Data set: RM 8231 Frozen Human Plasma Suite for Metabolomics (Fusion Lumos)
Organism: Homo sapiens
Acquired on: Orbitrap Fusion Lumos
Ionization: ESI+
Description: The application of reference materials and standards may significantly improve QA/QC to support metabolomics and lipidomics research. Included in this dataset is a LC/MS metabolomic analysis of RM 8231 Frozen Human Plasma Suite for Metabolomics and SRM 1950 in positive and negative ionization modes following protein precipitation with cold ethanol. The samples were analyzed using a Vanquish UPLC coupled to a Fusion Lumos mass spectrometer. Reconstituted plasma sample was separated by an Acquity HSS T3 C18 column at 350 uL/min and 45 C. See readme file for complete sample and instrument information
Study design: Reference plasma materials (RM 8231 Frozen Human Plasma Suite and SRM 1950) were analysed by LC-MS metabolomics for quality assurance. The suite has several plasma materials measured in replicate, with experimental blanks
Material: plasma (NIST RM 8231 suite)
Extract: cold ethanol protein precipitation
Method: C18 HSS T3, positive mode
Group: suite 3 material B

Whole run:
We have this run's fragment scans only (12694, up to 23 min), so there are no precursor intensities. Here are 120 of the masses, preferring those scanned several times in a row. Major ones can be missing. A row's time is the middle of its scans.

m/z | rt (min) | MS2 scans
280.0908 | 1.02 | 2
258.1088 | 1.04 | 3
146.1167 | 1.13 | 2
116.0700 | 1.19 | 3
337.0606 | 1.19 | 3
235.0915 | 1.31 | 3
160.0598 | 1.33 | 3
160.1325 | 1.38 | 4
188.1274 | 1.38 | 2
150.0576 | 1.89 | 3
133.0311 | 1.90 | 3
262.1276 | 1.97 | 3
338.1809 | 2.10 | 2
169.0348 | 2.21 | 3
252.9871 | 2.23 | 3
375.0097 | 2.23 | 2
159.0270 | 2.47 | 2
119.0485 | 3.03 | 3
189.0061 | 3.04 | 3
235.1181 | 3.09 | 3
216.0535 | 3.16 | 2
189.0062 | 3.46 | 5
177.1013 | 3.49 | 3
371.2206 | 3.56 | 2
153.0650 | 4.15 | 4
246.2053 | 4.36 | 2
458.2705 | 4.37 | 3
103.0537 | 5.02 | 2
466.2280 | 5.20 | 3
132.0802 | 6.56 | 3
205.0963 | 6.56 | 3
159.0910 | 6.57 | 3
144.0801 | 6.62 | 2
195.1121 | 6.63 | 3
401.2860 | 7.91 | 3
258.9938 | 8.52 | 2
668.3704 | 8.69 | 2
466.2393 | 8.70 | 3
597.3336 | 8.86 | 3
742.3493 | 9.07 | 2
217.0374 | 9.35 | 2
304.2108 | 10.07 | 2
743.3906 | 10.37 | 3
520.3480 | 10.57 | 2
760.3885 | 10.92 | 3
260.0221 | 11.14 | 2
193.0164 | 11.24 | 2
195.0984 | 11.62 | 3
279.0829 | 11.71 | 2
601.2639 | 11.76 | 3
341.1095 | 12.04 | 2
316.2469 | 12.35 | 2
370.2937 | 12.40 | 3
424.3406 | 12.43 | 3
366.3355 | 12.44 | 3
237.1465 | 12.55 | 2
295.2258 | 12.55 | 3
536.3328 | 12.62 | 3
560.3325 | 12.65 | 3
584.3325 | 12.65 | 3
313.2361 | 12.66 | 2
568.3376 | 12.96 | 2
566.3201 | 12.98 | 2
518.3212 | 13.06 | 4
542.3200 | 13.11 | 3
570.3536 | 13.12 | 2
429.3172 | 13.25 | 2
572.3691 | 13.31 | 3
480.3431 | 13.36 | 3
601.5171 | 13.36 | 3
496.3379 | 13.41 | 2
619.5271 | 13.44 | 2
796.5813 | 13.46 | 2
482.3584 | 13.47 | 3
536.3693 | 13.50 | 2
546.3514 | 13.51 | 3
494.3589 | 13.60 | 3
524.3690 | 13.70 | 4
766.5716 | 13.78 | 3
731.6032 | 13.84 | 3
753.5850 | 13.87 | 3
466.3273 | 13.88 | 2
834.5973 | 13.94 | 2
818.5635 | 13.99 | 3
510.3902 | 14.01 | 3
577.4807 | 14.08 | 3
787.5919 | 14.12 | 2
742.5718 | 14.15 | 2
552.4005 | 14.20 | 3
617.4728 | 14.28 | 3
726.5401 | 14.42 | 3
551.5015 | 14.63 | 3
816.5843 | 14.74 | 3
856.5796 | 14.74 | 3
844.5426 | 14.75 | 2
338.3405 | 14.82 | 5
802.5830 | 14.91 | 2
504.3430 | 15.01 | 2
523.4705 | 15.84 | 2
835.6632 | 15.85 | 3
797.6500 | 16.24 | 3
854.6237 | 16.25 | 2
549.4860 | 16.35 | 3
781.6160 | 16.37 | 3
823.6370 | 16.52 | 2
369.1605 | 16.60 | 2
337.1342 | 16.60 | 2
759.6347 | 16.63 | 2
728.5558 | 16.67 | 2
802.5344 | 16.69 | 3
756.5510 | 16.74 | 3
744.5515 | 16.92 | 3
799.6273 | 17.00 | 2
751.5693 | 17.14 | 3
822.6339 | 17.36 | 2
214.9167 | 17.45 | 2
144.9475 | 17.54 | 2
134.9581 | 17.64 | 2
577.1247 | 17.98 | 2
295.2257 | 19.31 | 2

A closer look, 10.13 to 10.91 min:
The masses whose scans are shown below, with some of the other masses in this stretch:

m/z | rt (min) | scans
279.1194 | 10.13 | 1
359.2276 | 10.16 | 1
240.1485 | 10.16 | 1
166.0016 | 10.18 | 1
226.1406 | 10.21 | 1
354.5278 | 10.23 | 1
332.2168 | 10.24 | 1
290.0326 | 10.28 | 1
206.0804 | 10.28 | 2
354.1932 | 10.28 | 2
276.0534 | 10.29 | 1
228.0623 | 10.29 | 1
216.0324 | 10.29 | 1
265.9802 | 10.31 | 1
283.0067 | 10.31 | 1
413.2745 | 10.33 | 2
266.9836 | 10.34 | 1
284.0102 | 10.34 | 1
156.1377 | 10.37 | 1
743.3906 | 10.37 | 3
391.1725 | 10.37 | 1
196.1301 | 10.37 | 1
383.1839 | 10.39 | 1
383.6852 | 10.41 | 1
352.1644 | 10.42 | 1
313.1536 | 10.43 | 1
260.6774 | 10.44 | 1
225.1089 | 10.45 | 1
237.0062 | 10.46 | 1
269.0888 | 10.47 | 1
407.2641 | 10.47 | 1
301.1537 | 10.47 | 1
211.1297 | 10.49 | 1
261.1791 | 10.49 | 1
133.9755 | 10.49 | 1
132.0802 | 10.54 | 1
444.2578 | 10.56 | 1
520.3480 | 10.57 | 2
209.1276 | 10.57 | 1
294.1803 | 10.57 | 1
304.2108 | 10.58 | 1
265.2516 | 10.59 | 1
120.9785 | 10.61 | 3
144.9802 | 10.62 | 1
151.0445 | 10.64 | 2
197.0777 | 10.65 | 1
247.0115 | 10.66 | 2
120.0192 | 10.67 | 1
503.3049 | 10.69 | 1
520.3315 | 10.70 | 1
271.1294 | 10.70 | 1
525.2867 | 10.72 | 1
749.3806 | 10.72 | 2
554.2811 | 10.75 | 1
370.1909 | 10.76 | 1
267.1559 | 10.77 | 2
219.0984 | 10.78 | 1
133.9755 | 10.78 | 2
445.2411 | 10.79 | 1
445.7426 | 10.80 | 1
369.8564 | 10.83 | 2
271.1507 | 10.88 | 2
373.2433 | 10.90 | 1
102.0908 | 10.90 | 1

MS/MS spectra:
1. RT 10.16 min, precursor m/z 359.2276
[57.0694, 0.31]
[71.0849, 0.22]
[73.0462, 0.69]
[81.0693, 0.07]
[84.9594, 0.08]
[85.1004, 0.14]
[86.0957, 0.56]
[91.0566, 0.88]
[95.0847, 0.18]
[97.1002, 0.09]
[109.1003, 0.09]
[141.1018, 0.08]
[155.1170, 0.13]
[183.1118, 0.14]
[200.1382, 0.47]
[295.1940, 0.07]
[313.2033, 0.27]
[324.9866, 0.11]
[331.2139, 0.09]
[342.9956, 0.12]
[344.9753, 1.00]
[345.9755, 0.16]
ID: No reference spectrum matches. Formula: undetermined. Fragments with one fitting formula: 155.1170 C8H15N2O+, 109.1003 C8H13+, 97.1002 C7H13+, 95.0847 C7H11+, 86.0957 C5H12N+, 85.1004 C6H13+, 81.0693 C6H9+, 71.0849 C5H11+, 57.0694 C4H9+.

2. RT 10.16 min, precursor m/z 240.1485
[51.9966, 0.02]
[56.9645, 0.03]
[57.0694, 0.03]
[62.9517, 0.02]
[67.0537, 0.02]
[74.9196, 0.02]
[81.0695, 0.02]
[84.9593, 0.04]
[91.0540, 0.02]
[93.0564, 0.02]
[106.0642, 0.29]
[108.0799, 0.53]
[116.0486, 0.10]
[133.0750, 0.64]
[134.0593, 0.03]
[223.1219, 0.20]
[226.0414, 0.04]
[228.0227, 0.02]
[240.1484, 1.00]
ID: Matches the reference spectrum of Ditolylguanidine. Formula C15H17N3, ion [M+H]+, structure Cc1ccccc1N=C(N)Nc1ccccc1C. Class: Benzene and substituted derivatives.
Peak formulas, by exact mass:
  240.1484 precursor
  223.1219 C15H15N2+ (loss of NH3)
  133.0750 C8H9N2+
  116.0486 C8H6N+
  108.0799 C7H10N+
  106.0642 C7H8N+
  91.0540 C7H7+

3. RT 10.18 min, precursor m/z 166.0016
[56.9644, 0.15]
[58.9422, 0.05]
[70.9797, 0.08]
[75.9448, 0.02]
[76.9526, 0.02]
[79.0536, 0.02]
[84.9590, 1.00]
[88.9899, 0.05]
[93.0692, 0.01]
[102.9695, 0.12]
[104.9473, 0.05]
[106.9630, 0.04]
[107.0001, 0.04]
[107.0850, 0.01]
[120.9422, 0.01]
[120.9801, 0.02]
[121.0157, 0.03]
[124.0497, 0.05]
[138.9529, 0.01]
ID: Reads as inorganic or metal-containing ion.

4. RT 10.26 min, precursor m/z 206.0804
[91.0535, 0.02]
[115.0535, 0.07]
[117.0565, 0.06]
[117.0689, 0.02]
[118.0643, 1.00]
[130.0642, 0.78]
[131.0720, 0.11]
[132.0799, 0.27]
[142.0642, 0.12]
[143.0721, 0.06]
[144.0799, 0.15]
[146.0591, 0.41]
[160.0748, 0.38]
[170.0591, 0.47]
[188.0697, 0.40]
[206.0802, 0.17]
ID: Indolelactic acid, C11H11NO3, [M+H]+, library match (level 2). SMILES O=C(O)C(O)Cc1c[nH]c2ccccc12. Belongs to Organoheterocyclic compounds > Indoles and derivatives.
Peak formulas, by exact mass:
  206.0802 precursor
  188.0697 C11H10NO2+ (loss of H2O)
  170.0591 C11H8NO+ (loss of 2 H2O)
  160.0748 C10H10NO+ (loss of CH2O2)
  146.0591 C9H8NO+ (loss of C2H4O2)
  144.0799 C10H10N+ (loss of CH2O3)
  142.0642 C10H8N+ (loss of CH2O2 + H2O)
  132.0799 C9H10N+ (loss of C2H2O3)
  131.0720 C9H9N+•
  130.0642 C9H8N+ indolylmethyl (quinolinium)
  118.0643 C8H8N+ (loss of C3H4O3)
  115.0535 C9H7+ (loss of C2H5NO3)

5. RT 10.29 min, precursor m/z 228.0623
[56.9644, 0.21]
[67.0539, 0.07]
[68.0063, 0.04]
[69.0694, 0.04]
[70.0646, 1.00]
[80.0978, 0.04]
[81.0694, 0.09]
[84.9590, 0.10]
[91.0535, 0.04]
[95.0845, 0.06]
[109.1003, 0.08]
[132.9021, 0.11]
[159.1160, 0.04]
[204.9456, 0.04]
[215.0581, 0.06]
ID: Comes out with scan 4, and together they fit one molecule, C11H11NO3, as [M+H]+ there and [M+Na]+ here. That would make the ion C11H11NNaO3+.
Peak formulas, by exact mass:
  91.0535 C7H7+
  81.0694 C6H9+
  70.0646 C4H8N+
  67.0539 C5H7+

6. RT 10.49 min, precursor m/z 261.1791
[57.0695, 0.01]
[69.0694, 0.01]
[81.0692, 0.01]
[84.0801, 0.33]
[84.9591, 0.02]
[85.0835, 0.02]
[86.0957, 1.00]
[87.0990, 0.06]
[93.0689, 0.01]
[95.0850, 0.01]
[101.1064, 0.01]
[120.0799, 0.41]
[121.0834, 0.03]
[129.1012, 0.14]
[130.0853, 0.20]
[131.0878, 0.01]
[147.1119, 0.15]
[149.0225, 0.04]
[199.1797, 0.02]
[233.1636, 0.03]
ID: Ion formula probably C12H25N2O4+.
Peak formulas, by exact mass:
  147.1119 C6H15N2O2+
  130.0853 C6H12NO2+
  129.1012 C6H13N2O+
  120.0799 C8H10N+
  86.0957 C5H12N+
  84.0801 C5H10N+

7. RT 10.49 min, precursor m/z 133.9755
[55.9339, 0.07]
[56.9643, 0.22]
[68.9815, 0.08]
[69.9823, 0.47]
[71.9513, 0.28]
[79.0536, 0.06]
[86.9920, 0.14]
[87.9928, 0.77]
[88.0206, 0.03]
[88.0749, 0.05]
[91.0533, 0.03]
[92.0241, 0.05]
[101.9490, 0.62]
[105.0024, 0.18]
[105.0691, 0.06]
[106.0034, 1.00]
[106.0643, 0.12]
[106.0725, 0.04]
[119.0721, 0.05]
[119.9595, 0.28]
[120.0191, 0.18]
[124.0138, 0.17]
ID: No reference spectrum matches. Formula: undetermined. Precursor loses CH4O to 101.9490.

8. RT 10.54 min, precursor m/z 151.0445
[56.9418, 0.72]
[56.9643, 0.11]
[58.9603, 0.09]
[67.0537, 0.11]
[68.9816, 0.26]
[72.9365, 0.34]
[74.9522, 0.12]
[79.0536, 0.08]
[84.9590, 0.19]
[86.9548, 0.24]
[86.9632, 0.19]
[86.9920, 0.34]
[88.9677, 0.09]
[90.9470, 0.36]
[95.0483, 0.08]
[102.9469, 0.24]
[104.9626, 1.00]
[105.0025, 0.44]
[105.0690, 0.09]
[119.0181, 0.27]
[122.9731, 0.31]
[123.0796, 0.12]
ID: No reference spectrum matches. Formula: undetermined. Precursor loses CH4O to 119.0181, C2H6O to 105.0025. Fragments with one fitting formula: 105.0690 C8H9+, 79.0536 C6H7+.

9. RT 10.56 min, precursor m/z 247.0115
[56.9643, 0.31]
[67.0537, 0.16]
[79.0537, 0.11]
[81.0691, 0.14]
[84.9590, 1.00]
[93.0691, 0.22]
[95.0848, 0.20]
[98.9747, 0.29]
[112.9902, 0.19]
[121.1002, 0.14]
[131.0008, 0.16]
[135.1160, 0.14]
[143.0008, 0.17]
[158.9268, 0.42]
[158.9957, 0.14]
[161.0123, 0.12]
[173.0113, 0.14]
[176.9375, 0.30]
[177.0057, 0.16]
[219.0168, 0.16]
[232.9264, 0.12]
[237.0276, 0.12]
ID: Reads as calcium adduct ion (CaC7H11O7+).

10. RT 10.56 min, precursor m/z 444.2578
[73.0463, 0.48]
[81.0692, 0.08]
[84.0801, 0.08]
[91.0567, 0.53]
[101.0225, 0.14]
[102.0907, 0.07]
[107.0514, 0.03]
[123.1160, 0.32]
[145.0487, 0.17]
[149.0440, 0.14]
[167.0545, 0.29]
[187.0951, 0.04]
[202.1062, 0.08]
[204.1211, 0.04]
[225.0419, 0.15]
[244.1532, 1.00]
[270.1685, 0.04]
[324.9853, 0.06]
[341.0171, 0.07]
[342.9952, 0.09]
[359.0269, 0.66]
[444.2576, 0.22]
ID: Reads as siloxane background ion.

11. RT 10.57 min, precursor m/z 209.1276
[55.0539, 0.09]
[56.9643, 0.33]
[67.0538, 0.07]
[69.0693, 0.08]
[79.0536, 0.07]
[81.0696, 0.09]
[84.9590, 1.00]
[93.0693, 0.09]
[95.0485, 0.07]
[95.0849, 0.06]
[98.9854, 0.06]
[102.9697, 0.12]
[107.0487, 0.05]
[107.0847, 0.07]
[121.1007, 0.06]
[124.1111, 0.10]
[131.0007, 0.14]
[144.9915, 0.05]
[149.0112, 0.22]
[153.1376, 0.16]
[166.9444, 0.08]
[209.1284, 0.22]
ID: Ion formula probably C11H17N2O2+. Much of the strong signal is not assigned to this ion.

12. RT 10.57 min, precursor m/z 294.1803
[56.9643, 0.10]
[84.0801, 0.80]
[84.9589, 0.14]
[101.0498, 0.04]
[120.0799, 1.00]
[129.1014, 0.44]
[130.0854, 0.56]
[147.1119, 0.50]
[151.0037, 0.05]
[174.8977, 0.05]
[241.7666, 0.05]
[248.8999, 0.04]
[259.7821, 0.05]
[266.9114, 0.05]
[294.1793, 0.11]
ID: Tentatively phenylalanyllysine, NCCCCC(NC(=O)C(N)Cc1ccccc1)C(=O)O or a related isomer (C15H23N3O3, [M+H]+). Likely class: Carboxylic acids and derivatives.
Peak formulas, by exact mass:
  294.1793 precursor
  147.1119 C6H15N2O2+
  130.0854 C6H12NO2+
  129.1014 C6H13N2O+
  120.0799 C8H10N+
  84.0801 C5H10N+
Candidates for C15H23N3O3 [M+H]+, with the chance of each:
  0.42 phenylalanyllysine, NCCCCC(NC(=O)C(N)Cc1ccccc1)C(=O)O
  0.58 not listed

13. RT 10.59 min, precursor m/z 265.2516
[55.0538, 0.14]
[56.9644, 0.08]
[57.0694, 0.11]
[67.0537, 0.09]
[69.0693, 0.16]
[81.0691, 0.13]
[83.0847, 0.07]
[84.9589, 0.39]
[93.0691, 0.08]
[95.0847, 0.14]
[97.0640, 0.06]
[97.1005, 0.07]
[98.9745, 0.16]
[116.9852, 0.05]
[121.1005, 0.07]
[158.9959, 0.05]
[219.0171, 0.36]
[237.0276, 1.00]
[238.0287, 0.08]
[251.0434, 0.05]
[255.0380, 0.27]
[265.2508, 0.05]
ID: Composition C18H33O+; not identified further. Much of the strong signal is not assigned to this ion.

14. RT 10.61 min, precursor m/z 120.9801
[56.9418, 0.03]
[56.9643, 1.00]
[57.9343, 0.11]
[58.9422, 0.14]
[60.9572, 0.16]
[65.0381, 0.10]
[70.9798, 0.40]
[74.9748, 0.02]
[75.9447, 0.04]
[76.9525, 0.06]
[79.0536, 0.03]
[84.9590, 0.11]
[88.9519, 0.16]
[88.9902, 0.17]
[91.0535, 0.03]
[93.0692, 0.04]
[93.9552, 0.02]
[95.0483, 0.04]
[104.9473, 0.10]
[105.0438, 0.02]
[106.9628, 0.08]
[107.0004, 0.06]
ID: Reads as inorganic or metal-containing ion.

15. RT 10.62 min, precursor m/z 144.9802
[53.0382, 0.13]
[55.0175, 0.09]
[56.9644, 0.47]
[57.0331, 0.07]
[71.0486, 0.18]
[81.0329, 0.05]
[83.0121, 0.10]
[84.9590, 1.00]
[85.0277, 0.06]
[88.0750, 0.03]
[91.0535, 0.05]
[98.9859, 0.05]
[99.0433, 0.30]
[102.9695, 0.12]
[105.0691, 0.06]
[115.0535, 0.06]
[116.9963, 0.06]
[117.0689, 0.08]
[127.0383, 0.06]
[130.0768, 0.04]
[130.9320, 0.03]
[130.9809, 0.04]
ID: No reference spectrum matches. Formula: undetermined. Precursor loses C2H2O to 102.9695, C2H4O2 to 84.9590. Fragments with one fitting formula: 83.0121 C4H3O2+.

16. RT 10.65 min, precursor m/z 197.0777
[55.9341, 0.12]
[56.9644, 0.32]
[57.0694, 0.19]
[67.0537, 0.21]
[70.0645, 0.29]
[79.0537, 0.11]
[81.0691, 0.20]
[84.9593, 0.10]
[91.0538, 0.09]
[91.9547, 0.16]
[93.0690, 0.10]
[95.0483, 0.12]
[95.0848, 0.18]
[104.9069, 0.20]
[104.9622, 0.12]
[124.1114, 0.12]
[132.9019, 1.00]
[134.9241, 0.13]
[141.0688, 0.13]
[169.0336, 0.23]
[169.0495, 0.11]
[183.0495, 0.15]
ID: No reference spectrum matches. Formula: undetermined. Fragments with one fitting formula: 95.0848 C7H11+, 81.0691 C6H9+, 67.0537 C5H7+, 57.0694 C4H9+.

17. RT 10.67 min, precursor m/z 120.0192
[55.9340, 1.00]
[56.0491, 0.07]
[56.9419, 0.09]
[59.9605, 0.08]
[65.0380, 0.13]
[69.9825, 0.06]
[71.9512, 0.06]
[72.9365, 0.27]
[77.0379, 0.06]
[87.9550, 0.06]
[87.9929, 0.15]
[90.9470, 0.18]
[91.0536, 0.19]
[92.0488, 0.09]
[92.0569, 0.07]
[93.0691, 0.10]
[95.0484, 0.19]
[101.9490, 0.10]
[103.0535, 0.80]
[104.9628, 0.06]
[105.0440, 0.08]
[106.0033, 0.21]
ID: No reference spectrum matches. Formula: undetermined. Precursor loses CH4O to 87.9929. Fragments with one fitting formula: 65.0380 C5H5+, 56.0491 C3H6N+.

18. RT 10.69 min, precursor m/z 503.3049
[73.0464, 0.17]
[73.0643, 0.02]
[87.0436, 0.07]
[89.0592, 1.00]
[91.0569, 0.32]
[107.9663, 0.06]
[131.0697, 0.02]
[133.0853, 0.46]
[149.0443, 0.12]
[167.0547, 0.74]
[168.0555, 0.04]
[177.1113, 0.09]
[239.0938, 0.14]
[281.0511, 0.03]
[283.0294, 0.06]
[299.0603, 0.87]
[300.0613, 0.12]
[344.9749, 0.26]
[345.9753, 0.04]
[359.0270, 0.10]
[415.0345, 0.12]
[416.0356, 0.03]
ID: [M+H]+ of C22H46O12, probably undecaethylene glycol, OCCOCCOCCOCCOCCOCCOCCOCCOCCOCCOCCO. Likely class: Organooxygen compounds.
Peak formulas, by exact mass:
  177.1113 C8H17O4+
  167.0547 C5H11O6+
  149.0443 C5H9O5+
  133.0853 C6H13O3+
  89.0592 C4H9O2+
  87.0436 C4H7O2+
Candidates for C22H46O12 [M+H]+, with the chance of each:
  0.82 undecaethylene glycol, OCCOCCOCCOCCOCCOCCOCCOCCOCCOCCOCCO
  0.18 not listed

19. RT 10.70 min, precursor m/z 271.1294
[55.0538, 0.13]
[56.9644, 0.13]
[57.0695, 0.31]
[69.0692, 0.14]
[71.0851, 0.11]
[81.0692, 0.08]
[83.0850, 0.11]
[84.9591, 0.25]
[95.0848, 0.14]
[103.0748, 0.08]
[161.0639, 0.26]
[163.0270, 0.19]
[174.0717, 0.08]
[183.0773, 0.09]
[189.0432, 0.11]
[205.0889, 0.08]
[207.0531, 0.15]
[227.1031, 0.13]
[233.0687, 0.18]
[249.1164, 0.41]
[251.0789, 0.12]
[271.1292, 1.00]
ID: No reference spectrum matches. Formula: undetermined. Fragments with one fitting formula: 103.0748 C5H11O2+, 95.0848 C7H11+, 83.0850 C6H11+, 81.0692 C6H9+, 71.0851 C5H11+, 69.0692 C5H9+, 57.0695 C4H9+, 55.0538 C4H7+.

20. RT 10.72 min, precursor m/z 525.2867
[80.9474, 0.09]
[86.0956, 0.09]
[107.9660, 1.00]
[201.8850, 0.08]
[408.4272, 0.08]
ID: Comes out with scan 18, and the two masses fit one molecule, C22H46O12, as [M+H]+ there and [M+Na]+ here. So this ion is probably C22H46NaO12+.

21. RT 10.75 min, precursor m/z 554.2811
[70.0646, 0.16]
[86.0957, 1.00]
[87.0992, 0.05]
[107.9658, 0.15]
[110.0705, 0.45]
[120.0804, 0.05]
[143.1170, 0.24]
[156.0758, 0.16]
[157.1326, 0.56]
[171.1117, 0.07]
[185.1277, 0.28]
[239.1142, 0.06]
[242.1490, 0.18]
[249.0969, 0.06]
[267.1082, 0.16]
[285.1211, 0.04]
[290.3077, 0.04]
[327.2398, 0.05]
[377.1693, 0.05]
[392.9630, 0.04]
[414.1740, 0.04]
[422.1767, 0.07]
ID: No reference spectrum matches. Candidate ion formulas, none certain: C28H41N3NaO7+ 0.16. Fragments with one fitting formula: 171.1117 C8H15N2O2+, 157.1326 C8H17N2O+, 156.0758 C6H10N3O2+, 143.1170 C7H15N2O+, 110.0705 C5H8N3+, 86.0957 C5H12N+, 70.0646 C4H8N+.

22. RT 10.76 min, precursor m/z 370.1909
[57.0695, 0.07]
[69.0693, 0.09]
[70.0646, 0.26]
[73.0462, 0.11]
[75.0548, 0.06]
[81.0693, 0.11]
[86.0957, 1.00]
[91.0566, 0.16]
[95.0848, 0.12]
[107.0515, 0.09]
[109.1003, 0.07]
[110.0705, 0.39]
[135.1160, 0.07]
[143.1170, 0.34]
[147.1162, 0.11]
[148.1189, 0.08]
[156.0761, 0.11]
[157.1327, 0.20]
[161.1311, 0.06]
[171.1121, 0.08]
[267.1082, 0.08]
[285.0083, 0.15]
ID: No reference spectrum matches. Formula: undetermined. Fragments with one fitting formula: 171.1121 C8H15N2O2+, 161.1311 C12H17+, 157.1327 C8H17N2O+, 156.0761 C6H10N3O2+, 147.1162 C11H15+, 143.1170 C7H15N2O+, 135.1160 C10H15+, 110.0705 C5H8N3+, 109.1003 C8H13+, 95.0848 C7H11+, 86.0957 C5H12N+, 81.0693 C6H9+, 75.0548 C2H7N2O+, 70.0646 C4H8N+, 69.0693 C5H9+, 57.0695 C4H9+.

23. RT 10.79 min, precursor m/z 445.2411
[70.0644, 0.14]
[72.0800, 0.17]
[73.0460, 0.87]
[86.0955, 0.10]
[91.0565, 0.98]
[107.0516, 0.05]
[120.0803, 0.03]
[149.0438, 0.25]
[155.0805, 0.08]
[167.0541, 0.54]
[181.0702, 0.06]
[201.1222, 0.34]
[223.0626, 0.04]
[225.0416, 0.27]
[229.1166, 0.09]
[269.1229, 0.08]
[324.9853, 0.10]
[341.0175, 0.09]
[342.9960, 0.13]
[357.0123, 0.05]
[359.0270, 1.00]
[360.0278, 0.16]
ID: Reads as siloxane background ion.

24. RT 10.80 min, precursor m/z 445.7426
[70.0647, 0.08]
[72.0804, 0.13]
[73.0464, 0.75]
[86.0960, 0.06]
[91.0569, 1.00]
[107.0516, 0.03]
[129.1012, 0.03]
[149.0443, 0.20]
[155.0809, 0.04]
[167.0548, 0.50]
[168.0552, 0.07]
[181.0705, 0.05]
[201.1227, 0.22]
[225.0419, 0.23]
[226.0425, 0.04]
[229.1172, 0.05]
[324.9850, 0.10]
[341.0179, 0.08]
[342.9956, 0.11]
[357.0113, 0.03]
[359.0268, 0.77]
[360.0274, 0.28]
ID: Reads as siloxane background ion.

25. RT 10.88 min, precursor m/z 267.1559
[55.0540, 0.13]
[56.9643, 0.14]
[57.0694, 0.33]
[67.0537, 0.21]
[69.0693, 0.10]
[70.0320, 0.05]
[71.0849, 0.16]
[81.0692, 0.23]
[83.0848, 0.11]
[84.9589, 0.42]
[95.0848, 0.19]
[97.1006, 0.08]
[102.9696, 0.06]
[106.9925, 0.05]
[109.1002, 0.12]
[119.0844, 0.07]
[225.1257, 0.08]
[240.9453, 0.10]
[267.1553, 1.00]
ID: Composition C11H19N6O2+; not identified further. May be an in-source fragment.
Peak formulas, by exact mass:
  267.1553 precursor
  97.1006 C7H13+
  95.0848 C7H11+
  83.0848 C6H11+
  81.0692 C6H9+
  71.0849 C5H11+
  69.0693 C5H9+
  67.0537 C5H7+
  57.0694 C4H9+
  55.0540 C4H7+

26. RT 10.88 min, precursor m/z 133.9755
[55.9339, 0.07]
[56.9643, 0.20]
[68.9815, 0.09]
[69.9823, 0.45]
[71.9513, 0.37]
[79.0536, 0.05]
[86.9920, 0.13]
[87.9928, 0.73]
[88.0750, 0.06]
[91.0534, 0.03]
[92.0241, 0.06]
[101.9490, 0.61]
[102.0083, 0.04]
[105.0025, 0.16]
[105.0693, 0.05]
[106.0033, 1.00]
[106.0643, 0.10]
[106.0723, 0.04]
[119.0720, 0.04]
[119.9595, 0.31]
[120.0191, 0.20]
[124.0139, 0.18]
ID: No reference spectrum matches. Formula: undetermined. Precursor loses CH4O to 101.9490.

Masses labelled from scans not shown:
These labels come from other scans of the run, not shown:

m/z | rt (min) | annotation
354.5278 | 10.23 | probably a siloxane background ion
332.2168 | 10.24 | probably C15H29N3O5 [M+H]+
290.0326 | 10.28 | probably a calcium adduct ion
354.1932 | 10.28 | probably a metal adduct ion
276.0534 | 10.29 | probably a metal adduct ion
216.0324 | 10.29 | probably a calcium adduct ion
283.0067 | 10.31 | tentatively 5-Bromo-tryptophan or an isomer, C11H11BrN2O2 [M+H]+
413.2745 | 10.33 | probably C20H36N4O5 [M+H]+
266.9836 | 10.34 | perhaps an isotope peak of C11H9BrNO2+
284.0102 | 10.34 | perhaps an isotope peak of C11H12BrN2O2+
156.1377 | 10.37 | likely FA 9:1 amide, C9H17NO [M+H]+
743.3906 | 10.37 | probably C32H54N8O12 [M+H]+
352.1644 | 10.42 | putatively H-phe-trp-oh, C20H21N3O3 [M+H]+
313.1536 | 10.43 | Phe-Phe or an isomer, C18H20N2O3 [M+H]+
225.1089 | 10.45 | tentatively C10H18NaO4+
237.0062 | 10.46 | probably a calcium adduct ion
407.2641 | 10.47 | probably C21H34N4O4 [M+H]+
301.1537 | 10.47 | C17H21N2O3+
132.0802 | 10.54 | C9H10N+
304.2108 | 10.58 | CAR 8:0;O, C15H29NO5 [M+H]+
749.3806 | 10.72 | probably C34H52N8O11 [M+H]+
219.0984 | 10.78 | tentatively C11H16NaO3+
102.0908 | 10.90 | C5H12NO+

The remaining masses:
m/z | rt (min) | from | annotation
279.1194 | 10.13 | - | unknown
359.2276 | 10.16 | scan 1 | unknown
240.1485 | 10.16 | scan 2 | putatively Ditolylguanidine, C15H17N3 [M+H]+, usually a lab contaminant
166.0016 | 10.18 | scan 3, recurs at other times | probably an inorganic or metal-containing ion (perhaps background, or a peak's tail)
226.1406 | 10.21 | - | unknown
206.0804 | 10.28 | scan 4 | putatively Indolelactic acid, C11H11NO3 [M+H]+
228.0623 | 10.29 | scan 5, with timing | probably [M+Na]+ of the molecule that gives 206.0804 (putatively Indolelactic acid)
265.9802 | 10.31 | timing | probably [M+H-NH3]+ of the molecule that gives 283.0067 (tentatively 5-Bromo-tryptophan or an isomer)
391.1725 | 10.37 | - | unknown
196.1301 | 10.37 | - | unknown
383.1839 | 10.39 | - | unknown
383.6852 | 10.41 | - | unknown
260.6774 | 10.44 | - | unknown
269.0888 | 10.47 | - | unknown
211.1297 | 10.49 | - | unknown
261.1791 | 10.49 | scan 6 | tentatively C12H25N2O4+
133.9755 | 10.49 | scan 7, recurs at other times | unknown (perhaps background, or a peak's tail)
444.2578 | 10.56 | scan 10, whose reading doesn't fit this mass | unknown
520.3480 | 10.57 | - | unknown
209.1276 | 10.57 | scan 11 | tentatively C11H17N2O2+ (the spectrum may be mixed)
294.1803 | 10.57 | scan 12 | tentatively phenylalanyllysine or an isomer, C15H23N3O3 [M+H]+
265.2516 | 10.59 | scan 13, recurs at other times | probably C18H33O+ (the spectrum may be mixed) (perhaps background, or a peak's tail)
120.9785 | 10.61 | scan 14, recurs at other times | probably an inorganic or metal-containing ion (perhaps background, or a peak's tail)
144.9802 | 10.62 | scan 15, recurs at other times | unknown (perhaps background, or a peak's tail)
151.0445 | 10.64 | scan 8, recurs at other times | unknown (perhaps background, or a peak's tail)
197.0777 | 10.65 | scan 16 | unknown
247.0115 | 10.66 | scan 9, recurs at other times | probably a calcium adduct ion (perhaps background, or a peak's tail)
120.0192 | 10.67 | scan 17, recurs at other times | unknown (perhaps background, or a peak's tail)
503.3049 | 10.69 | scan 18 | likely undecaethylene glycol, C22H46O12 [M+H]+, usually a lab contaminant
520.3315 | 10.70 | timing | probably [M+NH4]+ of the molecule that gives 503.3049 (likely undecaethylene glycol), usually a lab contaminant
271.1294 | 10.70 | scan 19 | unknown
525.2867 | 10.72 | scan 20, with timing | probably [M+Na]+ of the molecule that gives 503.3049 (likely undecaethylene glycol), usually a lab contaminant
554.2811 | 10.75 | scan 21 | unknown
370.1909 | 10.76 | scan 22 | unknown
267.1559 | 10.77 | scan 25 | probably C11H19N6O2+
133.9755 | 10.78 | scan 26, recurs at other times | unknown (perhaps background, or a peak's tail)
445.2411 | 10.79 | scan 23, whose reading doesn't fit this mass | unknown
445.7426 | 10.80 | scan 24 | probably a siloxane background ion
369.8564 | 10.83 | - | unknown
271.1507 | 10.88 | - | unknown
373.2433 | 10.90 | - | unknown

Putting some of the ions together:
- At 10.28 min, 2 masses probably come from one molecule, putatively Indolelactic acid (C11H11NO3): 206.0804 [M+H]+ and 228.0623 [M+Na]+.
- At 10.31 min, 2 masses probably come from one molecule, tentatively 5-Bromo-tryptophan or an isomer (C11H11BrN2O2): 283.0067 [M+H]+ and 265.9802 [M+H-NH3]+.
- At 10.69 min, 3 masses probably come from one molecule, likely undecaethylene glycol (C22H46O12), usually a lab contaminant: 503.3049 [M+H]+, 525.2867 [M+Na]+ and 520.3315 [M+NH4]+.